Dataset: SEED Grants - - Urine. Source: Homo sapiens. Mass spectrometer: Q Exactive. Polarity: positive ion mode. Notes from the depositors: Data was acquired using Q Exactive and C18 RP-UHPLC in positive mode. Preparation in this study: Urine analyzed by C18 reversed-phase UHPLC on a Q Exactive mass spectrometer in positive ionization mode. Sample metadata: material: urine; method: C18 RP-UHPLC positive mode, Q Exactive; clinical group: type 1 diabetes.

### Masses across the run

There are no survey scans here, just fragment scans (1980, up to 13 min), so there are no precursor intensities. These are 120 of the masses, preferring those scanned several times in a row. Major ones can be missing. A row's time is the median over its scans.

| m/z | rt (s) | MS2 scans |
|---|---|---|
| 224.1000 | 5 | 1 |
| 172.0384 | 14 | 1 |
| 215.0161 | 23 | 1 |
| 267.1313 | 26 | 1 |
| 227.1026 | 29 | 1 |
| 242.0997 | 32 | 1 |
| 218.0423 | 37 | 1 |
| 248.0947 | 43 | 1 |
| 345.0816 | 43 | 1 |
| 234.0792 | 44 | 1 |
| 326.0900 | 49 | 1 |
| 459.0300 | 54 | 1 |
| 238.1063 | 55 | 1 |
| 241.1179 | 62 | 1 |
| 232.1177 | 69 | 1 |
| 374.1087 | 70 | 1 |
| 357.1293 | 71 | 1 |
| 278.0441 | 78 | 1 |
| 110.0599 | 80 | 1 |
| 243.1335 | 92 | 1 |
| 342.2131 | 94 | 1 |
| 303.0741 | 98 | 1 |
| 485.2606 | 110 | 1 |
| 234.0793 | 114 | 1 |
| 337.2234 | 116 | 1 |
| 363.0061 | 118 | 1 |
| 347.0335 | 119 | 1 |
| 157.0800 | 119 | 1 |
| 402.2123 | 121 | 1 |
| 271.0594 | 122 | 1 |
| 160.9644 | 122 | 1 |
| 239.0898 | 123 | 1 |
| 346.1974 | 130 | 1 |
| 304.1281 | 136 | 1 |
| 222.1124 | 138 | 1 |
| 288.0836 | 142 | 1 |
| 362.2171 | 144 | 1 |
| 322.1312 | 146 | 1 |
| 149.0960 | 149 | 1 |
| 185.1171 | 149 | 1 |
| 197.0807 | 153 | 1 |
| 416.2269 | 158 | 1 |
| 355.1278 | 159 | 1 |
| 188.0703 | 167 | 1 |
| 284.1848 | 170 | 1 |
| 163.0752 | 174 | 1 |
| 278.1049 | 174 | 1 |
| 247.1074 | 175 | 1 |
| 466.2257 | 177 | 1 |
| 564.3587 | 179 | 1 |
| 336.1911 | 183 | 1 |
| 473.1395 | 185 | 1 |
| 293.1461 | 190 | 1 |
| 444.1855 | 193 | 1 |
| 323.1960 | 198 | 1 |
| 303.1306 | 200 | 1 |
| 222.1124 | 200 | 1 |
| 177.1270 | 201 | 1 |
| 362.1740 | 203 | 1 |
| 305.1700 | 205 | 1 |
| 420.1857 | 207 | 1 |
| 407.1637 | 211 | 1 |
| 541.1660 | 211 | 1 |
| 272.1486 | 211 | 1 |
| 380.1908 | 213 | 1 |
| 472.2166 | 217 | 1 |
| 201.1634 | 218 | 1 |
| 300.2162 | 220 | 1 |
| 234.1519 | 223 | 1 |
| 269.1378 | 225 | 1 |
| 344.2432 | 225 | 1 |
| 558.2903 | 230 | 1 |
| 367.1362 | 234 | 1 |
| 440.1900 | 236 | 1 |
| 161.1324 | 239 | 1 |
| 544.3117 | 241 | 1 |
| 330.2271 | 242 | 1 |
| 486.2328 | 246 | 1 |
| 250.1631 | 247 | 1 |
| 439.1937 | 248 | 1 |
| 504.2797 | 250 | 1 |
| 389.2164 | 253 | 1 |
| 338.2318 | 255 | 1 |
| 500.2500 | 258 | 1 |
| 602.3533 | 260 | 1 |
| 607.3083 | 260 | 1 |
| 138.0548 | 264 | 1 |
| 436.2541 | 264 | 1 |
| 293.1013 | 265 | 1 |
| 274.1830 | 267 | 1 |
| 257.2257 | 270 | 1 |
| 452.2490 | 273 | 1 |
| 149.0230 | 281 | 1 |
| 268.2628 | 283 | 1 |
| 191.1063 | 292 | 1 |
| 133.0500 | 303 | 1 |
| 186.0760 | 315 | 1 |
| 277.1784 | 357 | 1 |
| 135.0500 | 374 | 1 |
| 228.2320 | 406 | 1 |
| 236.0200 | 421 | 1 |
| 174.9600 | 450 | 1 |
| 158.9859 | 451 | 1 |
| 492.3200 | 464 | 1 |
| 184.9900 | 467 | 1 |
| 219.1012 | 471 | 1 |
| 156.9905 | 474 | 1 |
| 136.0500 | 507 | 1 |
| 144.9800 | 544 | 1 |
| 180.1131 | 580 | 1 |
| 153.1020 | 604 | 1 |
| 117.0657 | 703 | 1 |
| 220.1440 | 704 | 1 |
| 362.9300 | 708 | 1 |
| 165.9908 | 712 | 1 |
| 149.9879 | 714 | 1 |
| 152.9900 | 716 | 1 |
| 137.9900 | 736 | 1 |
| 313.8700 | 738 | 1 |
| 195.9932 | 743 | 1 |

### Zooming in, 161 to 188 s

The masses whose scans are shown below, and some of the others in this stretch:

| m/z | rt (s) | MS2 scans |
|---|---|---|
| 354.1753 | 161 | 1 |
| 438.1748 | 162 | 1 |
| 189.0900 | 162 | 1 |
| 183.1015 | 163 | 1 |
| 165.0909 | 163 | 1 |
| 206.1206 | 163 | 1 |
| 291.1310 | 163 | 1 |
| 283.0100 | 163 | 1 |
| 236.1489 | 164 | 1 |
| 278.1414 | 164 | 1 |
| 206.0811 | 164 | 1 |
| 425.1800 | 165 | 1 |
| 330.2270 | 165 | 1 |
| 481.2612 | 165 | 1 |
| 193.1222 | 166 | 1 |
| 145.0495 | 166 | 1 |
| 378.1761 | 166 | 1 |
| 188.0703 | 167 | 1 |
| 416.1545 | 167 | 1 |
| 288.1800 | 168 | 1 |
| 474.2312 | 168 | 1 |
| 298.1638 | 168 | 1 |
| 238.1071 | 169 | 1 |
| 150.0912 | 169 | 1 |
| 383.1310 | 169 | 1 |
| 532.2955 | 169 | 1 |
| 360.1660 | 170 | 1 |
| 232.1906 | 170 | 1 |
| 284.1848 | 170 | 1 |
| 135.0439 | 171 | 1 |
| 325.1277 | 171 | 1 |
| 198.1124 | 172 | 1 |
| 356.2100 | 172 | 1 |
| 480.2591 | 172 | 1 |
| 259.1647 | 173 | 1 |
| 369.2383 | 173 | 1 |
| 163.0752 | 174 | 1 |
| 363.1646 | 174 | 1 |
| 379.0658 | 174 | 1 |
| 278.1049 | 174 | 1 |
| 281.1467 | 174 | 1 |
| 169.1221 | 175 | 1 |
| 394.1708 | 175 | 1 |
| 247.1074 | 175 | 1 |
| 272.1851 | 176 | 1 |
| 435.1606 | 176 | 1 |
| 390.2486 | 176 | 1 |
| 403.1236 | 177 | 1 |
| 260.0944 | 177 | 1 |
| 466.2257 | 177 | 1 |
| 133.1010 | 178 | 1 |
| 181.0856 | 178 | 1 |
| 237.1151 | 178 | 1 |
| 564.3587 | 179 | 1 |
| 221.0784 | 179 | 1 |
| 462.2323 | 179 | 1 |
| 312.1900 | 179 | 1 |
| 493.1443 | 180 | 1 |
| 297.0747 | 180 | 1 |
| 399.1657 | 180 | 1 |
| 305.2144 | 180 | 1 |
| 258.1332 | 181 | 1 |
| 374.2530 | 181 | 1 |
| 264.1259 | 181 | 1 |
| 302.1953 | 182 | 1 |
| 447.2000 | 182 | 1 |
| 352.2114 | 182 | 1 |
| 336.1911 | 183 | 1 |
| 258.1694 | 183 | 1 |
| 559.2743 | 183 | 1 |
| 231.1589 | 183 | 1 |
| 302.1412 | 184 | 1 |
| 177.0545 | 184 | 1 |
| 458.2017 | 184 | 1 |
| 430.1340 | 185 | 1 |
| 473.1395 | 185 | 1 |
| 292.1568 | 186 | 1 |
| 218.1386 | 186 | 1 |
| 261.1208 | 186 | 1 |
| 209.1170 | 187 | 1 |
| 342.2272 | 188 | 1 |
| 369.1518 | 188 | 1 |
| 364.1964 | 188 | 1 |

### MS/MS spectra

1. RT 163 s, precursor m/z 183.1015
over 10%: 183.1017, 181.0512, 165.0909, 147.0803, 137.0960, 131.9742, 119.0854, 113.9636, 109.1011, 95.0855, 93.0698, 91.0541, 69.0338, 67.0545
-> The ion is C10H15O3+. Possibly formed in the source. Confidence 1.00.
Peaks:
- 183.1017 = C10H15O3+ (precursor)
- 165.0909 = C10H13O2+ (H2O lost)
- 147.0803 = C10H11O+ (2 H2O lost)
- 137.0960 = C9H13O+ (CH2O2 lost)
- 119.0854 = C9H11+ (CH2O2 + H2O lost)
- 109.1011 = C8H13+ (C2H2O3 lost)
- 95.0855 = C7H11+ (C3H4O3 lost)
- 93.0698 = C7H9+ (C3H6O3 lost)
- 91.0541 = C7H7+ (C3H8O3 lost)
- 69.0338 = C4H5O+
- 67.0545 = C5H7+

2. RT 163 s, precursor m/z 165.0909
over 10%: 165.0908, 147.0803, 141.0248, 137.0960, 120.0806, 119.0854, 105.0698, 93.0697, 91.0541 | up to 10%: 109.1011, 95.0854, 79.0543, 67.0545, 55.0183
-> Tentative formulas, best first: C10H13O2+, score 0.95. Assuming C10H13O2+: fragments: 147.0803 C10H11O+, 137.0960 C9H13O+, 119.0854 C9H11+, 109.1011 C8H13+, 105.0698 C8H9+, 95.0854 C7H11+, 93.0697 C7H9+, 91.0541 C7H7+, 79.0543 C6H7+, 67.0545 C5H7+, 55.0183 C3H3O+. Losses from the precursor: H2O to 147.0803, CO to 137.0960, CH2O2 to 119.0854, C2H4O2 to 105.0698.

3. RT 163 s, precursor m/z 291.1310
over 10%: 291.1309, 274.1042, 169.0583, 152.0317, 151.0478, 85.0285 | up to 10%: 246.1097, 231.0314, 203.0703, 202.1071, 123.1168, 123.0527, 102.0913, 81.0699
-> Likely formula C13H20N2O4 ([M+Na]+, ion C13H20N2NaO4+). Confidence 0.92. Class: Carboxylic acids and derivatives.
Peaks:
- 291.1309 = C13H20N2NaO4+ (precursor)
- 274.1042 = C13H17NNaO4+ (NH3 lost)
- 246.1097 = C12H17NNaO3+ (CH3NO lost)
- 203.0703 = C12H11O3+
- 202.1071 = C9H16NO4+ (C4H4NNa lost)
- 169.0583 = C5H10N2NaO3+
- 152.0317 = C5H7NNaO3+
- 151.0478 = C5H8N2NaO2+
- 123.1168 = C9H15+
- 123.0527 = C4H8N2NaO+
- 102.0913 = C5H12NO+
- 85.0285 = C4H5O2+
- 81.0699 = C6H9+

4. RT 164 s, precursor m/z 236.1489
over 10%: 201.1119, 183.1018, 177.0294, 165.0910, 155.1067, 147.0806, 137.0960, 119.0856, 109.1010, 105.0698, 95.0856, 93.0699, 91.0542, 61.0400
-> Likely formula C10H18O5 ([M+NH4]+, ion C10H22NO5+). Confidence 0.96. Class: Hydroxy acids and derivatives.
Peaks:
- 201.1119 = C10H17O4+ (H2O + NH3 lost)
- 183.1018 = C10H15O3+ (2 H2O + NH3 lost)
- 165.0910 = C10H13O2+
- 155.1067 = C9H15O2+
- 147.0806 = C10H11O+
- 137.0960 = C9H13O+
- 119.0856 = C9H11+
- 109.1010 = C8H13+
- 105.0698 = C8H9+
- 95.0856 = C7H11+
- 93.0699 = C7H9+
- 91.0542 = C7H7+
Candidates for C10H18O5 [M+NH4]+, with the chance of each:
- Hydroxysebacic acid, O=C(O)CCCCCCC(O)CC(=O)O 0.20
- 4-hydroxydecanedioic acid, O=C(O)CCCCCC(O)CCC(=O)O 0.04
- something else 0.76

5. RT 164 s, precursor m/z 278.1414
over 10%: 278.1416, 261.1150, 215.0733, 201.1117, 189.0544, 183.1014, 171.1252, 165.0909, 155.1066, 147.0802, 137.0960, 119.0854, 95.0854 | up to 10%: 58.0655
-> Likely formula C12H20O4S ([M+NH4]+, ion C12H24NO4S+). Confidence 0.96.
Peaks:
- 278.1416 = C12H24NO4S+ (precursor)
- 261.1150 = C12H21O4S+ (NH3 lost)
- 215.0733 = C10H15O3S+
- 201.1117 = C10H17O4+ (C2H7NS lost)
- 183.1014 = C10H15O3+
- 165.0909 = C10H13O2+
- 155.1066 = C9H15O2+
- 147.0802 = C10H11O+
- 137.0960 = C9H13O+
- 119.0854 = C9H11+
- 95.0854 = C7H11+

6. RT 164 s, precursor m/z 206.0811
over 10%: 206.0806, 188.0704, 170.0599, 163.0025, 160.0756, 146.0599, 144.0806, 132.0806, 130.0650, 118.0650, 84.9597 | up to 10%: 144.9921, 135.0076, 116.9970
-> Neutral formula C11H11NO3 ([M+H]+); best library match Indolelactic acid, SMILES O=C(O)C(O)Cc1c[nH]c2ccccc12. No standard was run, so an isomer is possible. Class: Organoheterocyclic compounds / Indoles and derivatives.
Peaks:
- 206.0806 = C11H12NO3+ (precursor)
- 188.0704 = C11H10NO2+ (H2O lost)
- 170.0599 = C11H8NO+ (2 H2O lost)
- 160.0756 = C10H10NO+ (CH2O2 lost)
- 146.0599 = C9H8NO+ (C2H4O2 lost)
- 144.0806 = C10H10N+ (CH2O3 lost)
- 132.0806 = C9H10N+ (C2H2O3 lost)
- 130.0650 = C9H8N+ indolylmethyl (quinolinium)
- 118.0650 = C8H8N+ (C3H4O3 lost)

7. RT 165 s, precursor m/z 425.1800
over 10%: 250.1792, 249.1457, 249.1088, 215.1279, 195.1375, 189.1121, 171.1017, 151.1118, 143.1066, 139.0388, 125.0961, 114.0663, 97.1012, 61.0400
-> Fragments with one fitting formula: 171.1017 C9H15O3+, 151.1118 C10H15O+, 143.1066 C8H15O2+, 139.0388 C7H7O3+, 125.0961 C8H13O+, 114.0663 C4H8N3O+, 97.1012 C7H13+.

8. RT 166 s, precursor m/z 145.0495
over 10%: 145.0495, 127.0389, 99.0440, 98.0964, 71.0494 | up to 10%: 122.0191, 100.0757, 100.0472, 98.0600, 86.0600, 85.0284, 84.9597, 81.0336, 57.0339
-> The ion is C6H9O4+. Confidence 1.00.
Peaks:
- 145.0495 = C6H9O4+ (precursor)
- 127.0389 = C6H7O3+ (H2O lost)
- 99.0440 = C5H7O2+ (CH2O2 lost)
- 85.0284 = C4H5O2+ (C2H4O2 lost)
- 81.0336 = C5H5O+ (CH2O2 + H2O lost)
- 71.0494 = C4H7O+ (C2H2O3 lost)

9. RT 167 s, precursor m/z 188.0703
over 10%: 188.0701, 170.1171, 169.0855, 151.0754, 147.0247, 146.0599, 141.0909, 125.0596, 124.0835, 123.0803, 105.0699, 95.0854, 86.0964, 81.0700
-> Tentative composition C11H10NO2+. Much of the strong signal is not assigned to this ion.

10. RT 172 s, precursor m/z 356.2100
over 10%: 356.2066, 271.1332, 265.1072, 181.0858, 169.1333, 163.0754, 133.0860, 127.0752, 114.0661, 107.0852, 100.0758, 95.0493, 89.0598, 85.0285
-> Fragments with one fitting formula: 169.1333 C9H17N2O+, 133.0860 C6H13O3+, 127.0752 C7H11O2+, 114.0661 C4H8N3O+, 107.0852 C8H11+, 100.0758 C5H10NO+, 95.0493 C6H7O+, 89.0598 C4H9O2+, 85.0285 C4H5O2+. Possible markers: 89.0598 (polyethylene glycol unit).

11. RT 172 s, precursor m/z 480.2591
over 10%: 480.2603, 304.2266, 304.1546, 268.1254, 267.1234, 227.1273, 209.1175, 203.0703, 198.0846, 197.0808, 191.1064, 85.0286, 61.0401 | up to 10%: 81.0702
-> Likely formula C25H37NO8 ([M+H]+, ion C25H38NO8+). This scan alone may not settle the call. Confidence 0.84.
Peaks:
- 480.2603 = C25H38NO8+ (precursor)
- 304.2266 = C19H30NO2+
- 304.1546 = C17H22NO4+
- 267.1234 = C14H19O5+
- 227.1273 = C12H19O4+
- 209.1175 = C12H17O3+
- 203.0703 = C12H11O3+
- 197.0808 = C10H13O4+
- 191.1064 = C12H15O2+
- 85.0286 = C4H5O2+
- 81.0702 = C6H9+

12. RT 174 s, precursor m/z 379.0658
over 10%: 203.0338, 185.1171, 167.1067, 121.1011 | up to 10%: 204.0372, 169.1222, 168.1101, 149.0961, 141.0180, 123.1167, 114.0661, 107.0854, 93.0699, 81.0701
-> Tentative formulas, best first: C18H19O5S2+, score 0.19. Losses from the precursor: C6H8O6 to 203.0338. Fragments with one fitting formula: 149.0961 C10H13O+, 121.1011 C9H13+, 107.0854 C8H11+.

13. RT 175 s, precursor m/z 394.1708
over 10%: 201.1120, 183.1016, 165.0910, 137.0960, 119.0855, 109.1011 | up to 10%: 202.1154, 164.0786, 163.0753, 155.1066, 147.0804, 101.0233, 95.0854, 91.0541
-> Likely formula C16H24O10 ([M+NH4]+, ion C16H28NO10+). Confidence 0.98.
Peaks:
- 201.1120 = C10H17O4+
- 183.1016 = C10H15O3+
- 165.0910 = C10H13O2+
- 163.0753 = C10H11O2+
- 155.1066 = C9H15O2+
- 147.0804 = C10H11O+
- 137.0960 = C9H13O+
- 119.0855 = C9H11+
- 109.1011 = C8H13+
- 101.0233 = C4H5O3+
- 95.0854 = C7H11+
- 91.0541 = C7H7+

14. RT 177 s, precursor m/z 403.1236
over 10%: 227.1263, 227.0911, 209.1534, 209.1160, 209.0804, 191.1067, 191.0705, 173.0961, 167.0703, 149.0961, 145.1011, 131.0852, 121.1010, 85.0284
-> Likely formula C17H22O11 ([M+H]+, ion C17H23O11+). Confidence 0.76.
Peaks:
- 227.0911 = C11H15O5+
- 209.1534 = C13H21O2+
- 209.0804 = C11H13O4+
- 191.1067 = C12H15O2+
- 191.0705 = C11H11O3+
- 173.0961 = C12H13O+
- 167.0703 = C9H11O3+
- 149.0961 = C10H13O+
- 145.1011 = C11H13+
- 131.0852 = C10H11+
- 121.1010 = C9H13+
- 85.0284 = C4H5O2+

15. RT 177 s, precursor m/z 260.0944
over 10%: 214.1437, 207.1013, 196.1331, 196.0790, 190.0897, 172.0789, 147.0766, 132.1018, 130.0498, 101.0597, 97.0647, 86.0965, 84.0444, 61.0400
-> Tentative composition C11H18NO4S+. Another ion of the same compound would help confirm this. Confidence 0.89.
Peaks:
- 196.1331 = C11H18NO2+ (O2S lost)
- 196.0790 = C10H14NOS+ (CH2O2 + H2O lost)
- 190.0897 = C8H16NO2S+ (C3H2O2 lost)
- 172.0789 = C8H14NOS+ (C3H4O3 lost)
- 132.1018 = C6H14NO2+
- 130.0498 = C5H8NO3+
- 101.0597 = C5H9O2+
- 97.0647 = C6H9O+
- 86.0965 = C5H12N+
- 84.0444 = C4H6NO+

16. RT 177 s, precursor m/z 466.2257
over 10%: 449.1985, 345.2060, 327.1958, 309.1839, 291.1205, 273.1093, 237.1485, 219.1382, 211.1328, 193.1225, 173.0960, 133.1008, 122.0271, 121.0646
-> Likely formula C24H35NO6S ([M+H]+, ion C24H36NO6S+). Confidence 0.90. Class: Steroids and steroid derivatives.
Peaks:
- 449.1985 = C24H33O6S+ (NH3 lost)
- 345.2060 = C21H29O4+
- 327.1958 = C21H27O3+
- 309.1839 = C21H25O2+
- 237.1485 = C14H21O3+
- 219.1382 = C14H19O2+
- 211.1328 = C12H19O3+
- 193.1225 = C12H17O2+
- 173.0960 = C12H13O+
- 133.1008 = C10H13+
- 122.0271 = C3H8NO2S+
- 121.0646 = C8H9O+

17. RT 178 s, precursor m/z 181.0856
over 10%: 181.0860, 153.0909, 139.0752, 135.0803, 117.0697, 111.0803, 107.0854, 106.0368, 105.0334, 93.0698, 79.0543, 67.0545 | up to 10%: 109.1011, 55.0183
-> The ion is C10H13O3+. Confidence 1.00.
Peaks:
- 181.0860 = C10H13O3+ (precursor)
- 153.0909 = C9H13O2+ (CO lost)
- 139.0752 = C8H11O2+ (C2H2O lost)
- 135.0803 = C9H11O+ (CH2O2 lost)
- 117.0697 = C9H9+ (CH2O2 + H2O lost)
- 111.0803 = C7H11O+ (C3H2O2 lost)
- 109.1011 = C8H13+ (C2O3 lost)
- 107.0854 = C8H11+ (C2H2O3 lost)
- 105.0334 = C7H5O+ (C3H8O2 lost)
- 93.0698 = C7H9+ (C3H4O3 lost)
- 79.0543 = C6H7+
- 67.0545 = C5H7+
- 55.0183 = C3H3O+

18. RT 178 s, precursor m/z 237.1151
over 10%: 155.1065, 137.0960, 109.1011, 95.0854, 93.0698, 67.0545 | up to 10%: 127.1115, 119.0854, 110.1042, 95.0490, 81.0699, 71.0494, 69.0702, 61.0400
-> Likely formula C10H20O4S ([M+H]+, ion C10H21O4S+). Confidence 0.93. Class: Hydroxy acids and derivatives.
Peaks:
- 155.1065 = C9H15O2+
- 137.0960 = C9H13O+
- 127.1115 = C8H15O+
- 119.0854 = C9H11+
- 109.1011 = C8H13+
- 95.0854 = C7H11+
- 95.0490 = C6H7O+
- 93.0698 = C7H9+
- 69.0702 = C5H9+
- 67.0545 = C5H7+
Candidates for C10H20O4S [M+H]+, with the chance of each:
- C[S+]([O-])CCCCCCC(O)CC(=O)O (in silico) 0.07
- C[S+]([O-])CCCCCC(O)CCC(=O)O (in silico) 0.04
- something else 0.89

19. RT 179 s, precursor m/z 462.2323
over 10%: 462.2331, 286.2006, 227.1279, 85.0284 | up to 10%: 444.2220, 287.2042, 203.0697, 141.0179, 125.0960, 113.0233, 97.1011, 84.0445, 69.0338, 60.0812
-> The ion is C21H36NO10+. Confidence 0.99. Class: Fatty Acyls.
Peaks:
- 462.2331 = C21H36NO10+ (precursor)
- 444.2220 = C21H34NO9+ (H2O lost)
- 286.2006 = C15H28NO4+
- 227.1279 = C12H19O4+
- 97.1011 = C7H13+
- 85.0284 = C4H5O2+
- 60.0812 = C3H10N+

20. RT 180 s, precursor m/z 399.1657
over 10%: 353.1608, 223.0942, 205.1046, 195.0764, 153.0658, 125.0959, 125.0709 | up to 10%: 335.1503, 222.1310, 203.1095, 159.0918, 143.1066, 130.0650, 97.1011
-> Likely formula C20H22N4O5 ([M+H]+, ion C20H23N4O5+). Confidence 0.99. Class: Carboxylic acids and derivatives.
Peaks:
- 353.1608 = C19H21N4O3+ (CH2O2 lost)
- 335.1503 = C19H19N4O2+ (CH2O2 + H2O lost)
- 223.0942 = C10H13N3O3+•
- 195.0764 = C9H11N2O3+
- 159.0918 = C10H11N2+
- 153.0658 = C7H9N2O2+
- 143.1066 = C8H15O2+
- 130.0650 = C9H8N+
- 125.0959 = C8H13O+
- 125.0709 = C6H9N2O+
- 97.1011 = C7H13+
Candidates for C20H22N4O5 [M+H]+, with the chance of each:
- O=C(CC1NC(=O)C2CCCN2C1=O)NC(Cc1c[nH]c2ccccc12)C(=O)O (in silico) 0.21
- something else 0.79

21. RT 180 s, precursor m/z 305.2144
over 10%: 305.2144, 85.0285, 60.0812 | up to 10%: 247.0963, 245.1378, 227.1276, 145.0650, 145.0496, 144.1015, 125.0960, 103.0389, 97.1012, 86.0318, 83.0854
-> Tentatively the lipid CAR 8:0;O (C15H29NO5, [M+H]+). The selected precursor is its M+1 isotope peak. Confidence 0.53.

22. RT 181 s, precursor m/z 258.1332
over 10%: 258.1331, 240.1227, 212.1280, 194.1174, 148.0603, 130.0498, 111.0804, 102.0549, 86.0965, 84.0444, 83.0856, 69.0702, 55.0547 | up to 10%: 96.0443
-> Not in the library, but it fragments like Glu-C6:0 (CCCCCC(=O)NC(CCC(=O)O)C(=O)O) offset by +12.0000 = +C. Likely C12H19NO5, observed as [M+H]+. The scaffold is a hypothesis.
Peaks:
- 258.1331 = C12H20NO5+ (precursor)
- 240.1227 = C12H18NO4+ (H2O lost)
- 212.1280 = C11H18NO3+ (CH2O2 lost)
- 194.1174 = C11H16NO2+ (CH2O2 + H2O lost)
- 148.0603 = C5H10NO4+
- 130.0498 = C5H8NO3+
- 111.0804 = C7H11O+
- 102.0549 = C4H8NO2+
- 96.0443 = C5H6NO+
- 86.0965 = C5H12N+
- 84.0444 = C4H6NO+
- 83.0856 = C6H11+
- 69.0702 = C5H9+

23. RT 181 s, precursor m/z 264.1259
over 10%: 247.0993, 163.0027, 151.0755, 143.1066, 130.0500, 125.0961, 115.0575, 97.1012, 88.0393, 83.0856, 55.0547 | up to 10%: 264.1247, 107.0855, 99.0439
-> The ion is C11H22NO4S+. Confidence 1.00. Class: Carboxylic acids and derivatives.
Peaks:
- 264.1247 = C11H22NO4S+ (precursor)
- 247.0993 = C11H19O4S+ (NH3 lost)
- 151.0755 = C9H11O2+
- 143.1066 = C8H15O2+
- 130.0500 = C5H8NO3+
- 125.0961 = C8H13O+
- 115.0575 = C6H11S+
- 107.0855 = C8H11+
- 99.0439 = C5H7O2+
- 97.1012 = C7H13+
- 88.0393 = C3H6NO2+
- 83.0856 = C6H11+
- 55.0547 = C4H7+

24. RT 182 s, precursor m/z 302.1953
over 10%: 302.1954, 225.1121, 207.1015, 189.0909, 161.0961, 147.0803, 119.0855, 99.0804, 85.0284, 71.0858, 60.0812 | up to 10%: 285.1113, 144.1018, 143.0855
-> [M+H]+ of CAR 8:1;O, C15H27NO5 (rule-based lipid annotation).
Peaks:
- 302.1954 = C15H28NO5+ (precursor)
- 225.1121 = C12H17O4+
- 207.1015 = C12H15O3+
- 189.0909 = C12H13O2+
- 161.0961 = C11H13O+
- 147.0803 = C10H11O+
- 144.1018 = C7H14NO2+
- 143.0855 = C11H11+
- 119.0855 = C9H11+
- 99.0804 = C6H11O+
- 85.0284 = C4H5O2+
- 71.0858 = C5H11+
- 60.0812 = C3H10N+

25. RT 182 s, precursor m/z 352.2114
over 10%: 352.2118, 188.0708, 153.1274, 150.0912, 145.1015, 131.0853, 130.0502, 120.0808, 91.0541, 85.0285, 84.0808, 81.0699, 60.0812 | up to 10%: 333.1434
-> The ion is C19H30NO5+. Confidence 0.99. Class: Fatty Acyls.
Peaks:
- 352.2118 = C19H30NO5+ (precursor)
- 188.0708 = C11H10NO2+
- 153.1274 = C10H17O+
- 150.0912 = C9H12NO+
- 145.1015 = C11H13+
- 131.0853 = C10H11+
- 130.0502 = C5H8NO3+
- 120.0808 = C8H10N+
- 91.0541 = C7H7+
- 85.0285 = C4H5O2+
- 84.0808 = C5H10N+
- 81.0699 = C6H9+
- 60.0812 = C3H10N+
Candidates for C19H29NO5 [M+H]+, with the chance of each:
- CCC=CCC1C(=O)C=CC1CC(=O)OC(CC(=O)[O-])C[N+](C)(C)C (in silico) 0.06
- something else 0.94

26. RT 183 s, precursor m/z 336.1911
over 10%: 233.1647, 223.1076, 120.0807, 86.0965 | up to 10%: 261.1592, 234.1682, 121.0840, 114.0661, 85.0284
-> Likely formula C17H25N3O4 ([M+H]+, ion C17H26N3O4+). Confidence 1.00. Class: Polypeptides.
Peaks:
- 261.1592 = C15H21N2O2+ (C2H5NO2 lost)
- 233.1647 = C14H21N2O+
- 223.1076 = C11H15N2O3+
- 120.0807 = C8H10N+
- 114.0661 = C4H8N3O+
- 86.0965 = C5H12N+
Candidates for C17H25N3O4 [M+H]+, with the chance of each:
- Ile-Phe-Gly, CCC(C)C(N)C(=O)NC(Cc1ccccc1)C(=O)NCC(=O)O 0.48
- something else 0.52

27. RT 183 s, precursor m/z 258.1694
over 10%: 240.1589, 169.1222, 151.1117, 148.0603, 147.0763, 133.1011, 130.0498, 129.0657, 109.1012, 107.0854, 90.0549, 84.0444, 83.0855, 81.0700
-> The ion is C13H24NO4+. Confidence 0.99. Class: Carboxylic acids and derivatives.
Peaks:
- 240.1589 = C13H22NO3+ (H2O lost)
- 169.1222 = C10H17O2+ (C3H7NO2 lost)
- 151.1117 = C10H15O+
- 148.0603 = C5H10NO4+
- 133.1011 = C10H13+
- 130.0498 = C5H8NO3+
- 109.1012 = C8H13+
- 107.0854 = C8H11+
- 90.0549 = C3H8NO2+
- 84.0444 = C4H6NO+
- 83.0855 = C6H11+
- 81.0700 = C6H9+

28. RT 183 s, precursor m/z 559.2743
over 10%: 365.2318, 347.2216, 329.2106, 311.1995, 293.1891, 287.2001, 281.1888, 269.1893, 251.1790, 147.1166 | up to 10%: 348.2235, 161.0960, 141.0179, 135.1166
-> Likely formula C27H42O12 ([M+H]+, ion C27H43O12+). Confidence 0.95. Class: Steroids and steroid derivatives.
Peaks:
- 365.2318 = C21H33O5+
- 347.2216 = C21H31O4+
- 329.2106 = C21H29O3+
- 293.1891 = C21H25O+
- 287.2001 = C19H27O2+
- 281.1888 = C20H25O+
- 269.1893 = C19H25O+
- 251.1790 = C19H23+
- 161.0960 = C11H13O+
- 147.1166 = C11H15+
- 141.0179 = C6H5O4+
- 135.1166 = C10H15+

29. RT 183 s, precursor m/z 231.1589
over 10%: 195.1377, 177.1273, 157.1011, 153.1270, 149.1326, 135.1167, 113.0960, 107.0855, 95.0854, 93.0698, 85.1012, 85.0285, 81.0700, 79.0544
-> Likely formula C12H22O4 ([M+H]+, ion C12H23O4+). Confidence 0.98.
Peaks:
- 195.1377 = C12H19O2+ (2 H2O lost)
- 177.1273 = C12H17O+ (3 H2O lost)
- 153.1270 = C10H17O+ (C2H6O3 lost)
- 149.1326 = C11H17+
- 135.1167 = C10H15+
- 113.0960 = C7H13O+
- 107.0855 = C8H11+
- 95.0854 = C7H11+
- 93.0698 = C7H9+
- 85.1012 = C6H13+
- 85.0285 = C4H5O2+
- 81.0700 = C6H9+
- 79.0544 = C6H7+

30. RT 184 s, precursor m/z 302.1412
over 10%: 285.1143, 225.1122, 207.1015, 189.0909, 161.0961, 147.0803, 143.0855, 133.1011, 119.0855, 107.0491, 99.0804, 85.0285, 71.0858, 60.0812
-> The ion is C14H24NO4S+. Confidence 0.92.
Peaks:
- 285.1143 = C14H21O4S+ (NH3 lost)
- 225.1122 = C12H17O4+ (C2H7NS lost)
- 207.1015 = C12H15O3+
- 189.0909 = C12H13O2+
- 161.0961 = C11H13O+
- 147.0803 = C10H11O+
- 143.0855 = C11H11+
- 133.1011 = C10H13+
- 119.0855 = C9H11+
- 107.0491 = C7H7O+
- 99.0804 = C6H11O+
- 85.0285 = C4H5O2+
- 71.0858 = C5H11+

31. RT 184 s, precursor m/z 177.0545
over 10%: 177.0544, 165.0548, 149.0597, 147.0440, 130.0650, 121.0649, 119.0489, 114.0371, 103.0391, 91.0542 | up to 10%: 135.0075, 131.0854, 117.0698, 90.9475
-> The ion is C10H9O3+. Confidence 0.95.
Peaks:
- 149.0597 = C9H9O2+ (CO lost)
- 147.0440 = C9H7O2+ (CH2O lost)
- 121.0649 = C8H9O+ (C2O2 lost)
- 119.0489 = C8H7O+ (C2H2O2 lost)
- 91.0542 = C7H7+ (C3H2O3 lost)

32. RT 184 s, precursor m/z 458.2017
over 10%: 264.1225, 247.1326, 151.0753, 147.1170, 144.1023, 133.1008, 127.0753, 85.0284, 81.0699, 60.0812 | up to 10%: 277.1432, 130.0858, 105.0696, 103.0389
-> Likely formula C21H28O10 ([M+NH4]+, ion C21H32NO10+). Confidence 0.96. Class: Organooxygen compounds.
Peaks:
- 277.1432 = C16H21O4+
- 264.1225 = C14H18NO4+
- 247.1326 = C15H19O3+
- 151.0753 = C9H11O2+
- 147.1170 = C11H15+
- 133.1008 = C10H13+
- 127.0753 = C7H11O2+
- 105.0696 = C8H9+
- 103.0389 = C4H7O3+
- 85.0284 = C4H5O2+
- 81.0699 = C6H9+
Candidates for C21H28O10 [M+NH4]+, with the chance of each:
- gamma-CEHC glucuronide, Cc1c(OC2OC(C(=O)O)C(O)C(O)C2O)cc2c(c1C)OC(C)(CCC(=O)O)CC2 0.22
- something else 0.78

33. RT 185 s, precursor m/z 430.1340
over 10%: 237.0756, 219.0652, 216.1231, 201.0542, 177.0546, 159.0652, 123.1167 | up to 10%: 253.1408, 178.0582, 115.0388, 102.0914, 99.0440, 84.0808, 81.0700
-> The ion is C18H24NO11+. Confidence 1.00. Class: Organooxygen compounds.
Peaks:
- 237.0756 = C12H13O5+
- 219.0652 = C12H11O4+
- 216.1231 = C10H18NO4+
- 201.0542 = C12H9O3+
- 177.0546 = C10H9O3+
- 159.0652 = C7H11O4+
- 123.1167 = C9H15+
- 115.0388 = C5H7O3+
- 99.0440 = C5H7O2+
- 81.0700 = C6H9+

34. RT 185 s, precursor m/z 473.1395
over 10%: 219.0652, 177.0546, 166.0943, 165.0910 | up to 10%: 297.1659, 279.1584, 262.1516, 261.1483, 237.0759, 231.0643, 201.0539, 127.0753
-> Tentative formulas, best first: C19H25N2O12+, score 0.72. If right, neutral C19H24N2O12, [M+H]+. Assuming C19H25N2O12+: assigned ions: 279.1584 C16H23O4+, 261.1483 C16H21O3+, 237.0759 C12H13O5+, 219.0652 C12H11O4+, 201.0539 C12H9O3+, 177.0546 C10H9O3+, 165.0910 C10H13O2+.

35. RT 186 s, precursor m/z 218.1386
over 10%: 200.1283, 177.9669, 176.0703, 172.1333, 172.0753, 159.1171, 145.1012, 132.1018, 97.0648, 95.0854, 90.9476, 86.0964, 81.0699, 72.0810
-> The ion is C10H20NO4+. Confidence 0.99.
Peaks:
- 200.1283 = C10H18NO3+ (H2O lost)
- 172.1333 = C9H18NO2+ (CH2O2 lost)
- 132.1018 = C6H14NO2+ (C4H6O2 lost)
- 97.0648 = C6H9O+
- 95.0854 = C7H11+
- 86.0964 = C5H12N+
- 81.0699 = C6H9+
- 72.0810 = C4H10N+

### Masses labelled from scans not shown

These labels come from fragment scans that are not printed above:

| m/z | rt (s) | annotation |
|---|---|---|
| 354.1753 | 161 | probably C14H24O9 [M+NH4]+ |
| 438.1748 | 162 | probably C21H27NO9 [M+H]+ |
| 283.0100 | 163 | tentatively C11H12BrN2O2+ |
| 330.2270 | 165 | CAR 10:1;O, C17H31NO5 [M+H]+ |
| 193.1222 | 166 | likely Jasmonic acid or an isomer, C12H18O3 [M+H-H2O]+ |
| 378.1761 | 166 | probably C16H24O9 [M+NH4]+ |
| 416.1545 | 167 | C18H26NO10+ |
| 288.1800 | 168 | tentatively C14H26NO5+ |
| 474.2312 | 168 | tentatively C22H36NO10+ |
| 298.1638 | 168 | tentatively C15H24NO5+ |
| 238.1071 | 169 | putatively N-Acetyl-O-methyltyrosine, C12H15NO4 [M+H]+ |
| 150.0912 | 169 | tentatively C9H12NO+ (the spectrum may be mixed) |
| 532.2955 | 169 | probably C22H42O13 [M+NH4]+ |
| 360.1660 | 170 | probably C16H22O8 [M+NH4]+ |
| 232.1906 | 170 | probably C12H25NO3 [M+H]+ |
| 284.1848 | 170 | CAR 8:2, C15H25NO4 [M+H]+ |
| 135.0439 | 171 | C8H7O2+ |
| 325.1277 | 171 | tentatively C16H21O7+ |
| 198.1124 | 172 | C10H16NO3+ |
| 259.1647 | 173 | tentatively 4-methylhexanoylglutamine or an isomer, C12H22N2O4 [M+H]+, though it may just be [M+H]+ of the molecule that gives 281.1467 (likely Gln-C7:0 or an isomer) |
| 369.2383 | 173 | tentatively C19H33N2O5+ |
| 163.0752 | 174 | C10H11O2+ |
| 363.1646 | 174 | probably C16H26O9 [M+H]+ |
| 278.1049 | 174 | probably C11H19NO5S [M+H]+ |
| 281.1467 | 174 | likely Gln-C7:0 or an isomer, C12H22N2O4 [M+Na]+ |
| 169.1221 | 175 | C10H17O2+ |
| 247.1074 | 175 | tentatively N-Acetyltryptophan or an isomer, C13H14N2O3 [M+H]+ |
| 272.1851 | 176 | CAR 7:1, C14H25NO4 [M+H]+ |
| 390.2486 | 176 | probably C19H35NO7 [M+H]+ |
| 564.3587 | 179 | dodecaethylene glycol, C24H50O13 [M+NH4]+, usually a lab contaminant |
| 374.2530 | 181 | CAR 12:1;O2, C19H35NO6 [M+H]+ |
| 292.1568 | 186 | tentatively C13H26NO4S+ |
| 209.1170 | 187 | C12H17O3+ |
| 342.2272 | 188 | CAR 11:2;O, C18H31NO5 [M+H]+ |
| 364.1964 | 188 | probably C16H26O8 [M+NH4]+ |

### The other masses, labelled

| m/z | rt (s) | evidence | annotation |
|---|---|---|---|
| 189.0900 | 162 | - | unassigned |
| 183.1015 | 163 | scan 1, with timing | probably [M+H-2H2O]+ of the molecule that gives 236.1489 (C10H18O5) |
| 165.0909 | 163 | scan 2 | unassigned |
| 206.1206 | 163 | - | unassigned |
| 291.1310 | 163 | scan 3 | probably C13H20N2O4 [M+Na]+ |
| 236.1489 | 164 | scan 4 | probably C10H18O5 [M+NH4]+ |
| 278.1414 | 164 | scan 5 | probably C12H20O4S [M+NH4]+ |
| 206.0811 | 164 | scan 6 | putatively Indolelactic acid, C11H11NO3 [M+H]+ |
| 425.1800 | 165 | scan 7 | unassigned |
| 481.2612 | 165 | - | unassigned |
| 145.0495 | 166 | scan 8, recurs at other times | C6H9O4+ (perhaps background, or a peak's tail) |
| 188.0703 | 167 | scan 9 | tentatively C11H10NO2+ (the spectrum may be mixed) |
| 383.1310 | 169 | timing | probably [M+Na]+ of the molecule that gives 378.1761 (C16H24O9) |
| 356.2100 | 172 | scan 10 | unassigned |
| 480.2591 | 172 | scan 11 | probably C25H37NO8 [M+H]+ |
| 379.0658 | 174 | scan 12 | unassigned |
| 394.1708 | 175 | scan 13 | probably C16H24O10 [M+NH4]+ |
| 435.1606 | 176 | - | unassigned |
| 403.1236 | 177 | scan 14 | probably C17H22O11 [M+H]+ |
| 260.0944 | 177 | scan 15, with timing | probably [M+H-H2O]+ of the molecule that gives 278.1049 (C11H19NO5S) |
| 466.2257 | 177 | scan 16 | probably C24H35NO6S [M+H]+ |
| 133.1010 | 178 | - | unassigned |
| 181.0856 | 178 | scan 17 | C10H13O3+ |
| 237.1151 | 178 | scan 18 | probably C10H20O4S [M+H]+ |
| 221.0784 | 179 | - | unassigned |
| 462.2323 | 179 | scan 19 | C21H36NO10+ |
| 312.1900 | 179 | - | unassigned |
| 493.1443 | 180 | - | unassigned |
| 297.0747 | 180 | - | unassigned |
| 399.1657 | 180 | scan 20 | probably C20H22N4O5 [M+H]+ |
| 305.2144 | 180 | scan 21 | perhaps an isotope peak of C15H30NO5+ |
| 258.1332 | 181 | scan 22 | probably C12H19NO5 [M+H]+ |
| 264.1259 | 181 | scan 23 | C11H22NO4S+ |
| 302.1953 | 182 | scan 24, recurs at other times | CAR 8:1;O, C15H27NO5 [M+H]+ (perhaps background, or a peak's tail) |
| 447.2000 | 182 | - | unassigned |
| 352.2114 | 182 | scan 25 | C19H30NO5+ |
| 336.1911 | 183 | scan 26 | probably C17H25N3O4 [M+H]+ |
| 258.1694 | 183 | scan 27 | C13H24NO4+ |
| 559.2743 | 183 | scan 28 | probably C27H42O12 [M+H]+ |
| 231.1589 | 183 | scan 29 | probably C12H22O4 [M+H]+ |
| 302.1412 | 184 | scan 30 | C14H24NO4S+ |
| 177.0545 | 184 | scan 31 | C10H9O3+ |
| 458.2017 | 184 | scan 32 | probably C21H28O10 [M+NH4]+ |
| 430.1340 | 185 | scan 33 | C18H24NO11+ |
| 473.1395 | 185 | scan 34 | unassigned |
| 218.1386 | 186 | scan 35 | C10H20NO4+ |
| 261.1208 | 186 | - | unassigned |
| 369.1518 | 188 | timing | probably [M+Na]+ of the molecule that gives 364.1964 (C16H26O8) |

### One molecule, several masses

- At 164 s, 2 masses probably come from one molecule, C10H18O5: 236.1489 [M+NH4]+ and 183.1015 [M+H-2H2O]+.
- At 166 s, 2 masses probably come from one molecule, C16H24O9: 378.1761 [M+NH4]+ and 383.1310 [M+Na]+.
- At 174 s, 2 masses probably come from one molecule, C11H19NO5S: 278.1049 [M+H]+ and 260.0944 [M+H-H2O]+.
- At 188 s, 2 masses probably come from one molecule, C16H26O8: 364.1964 [M+NH4]+ and 369.1518 [M+Na]+.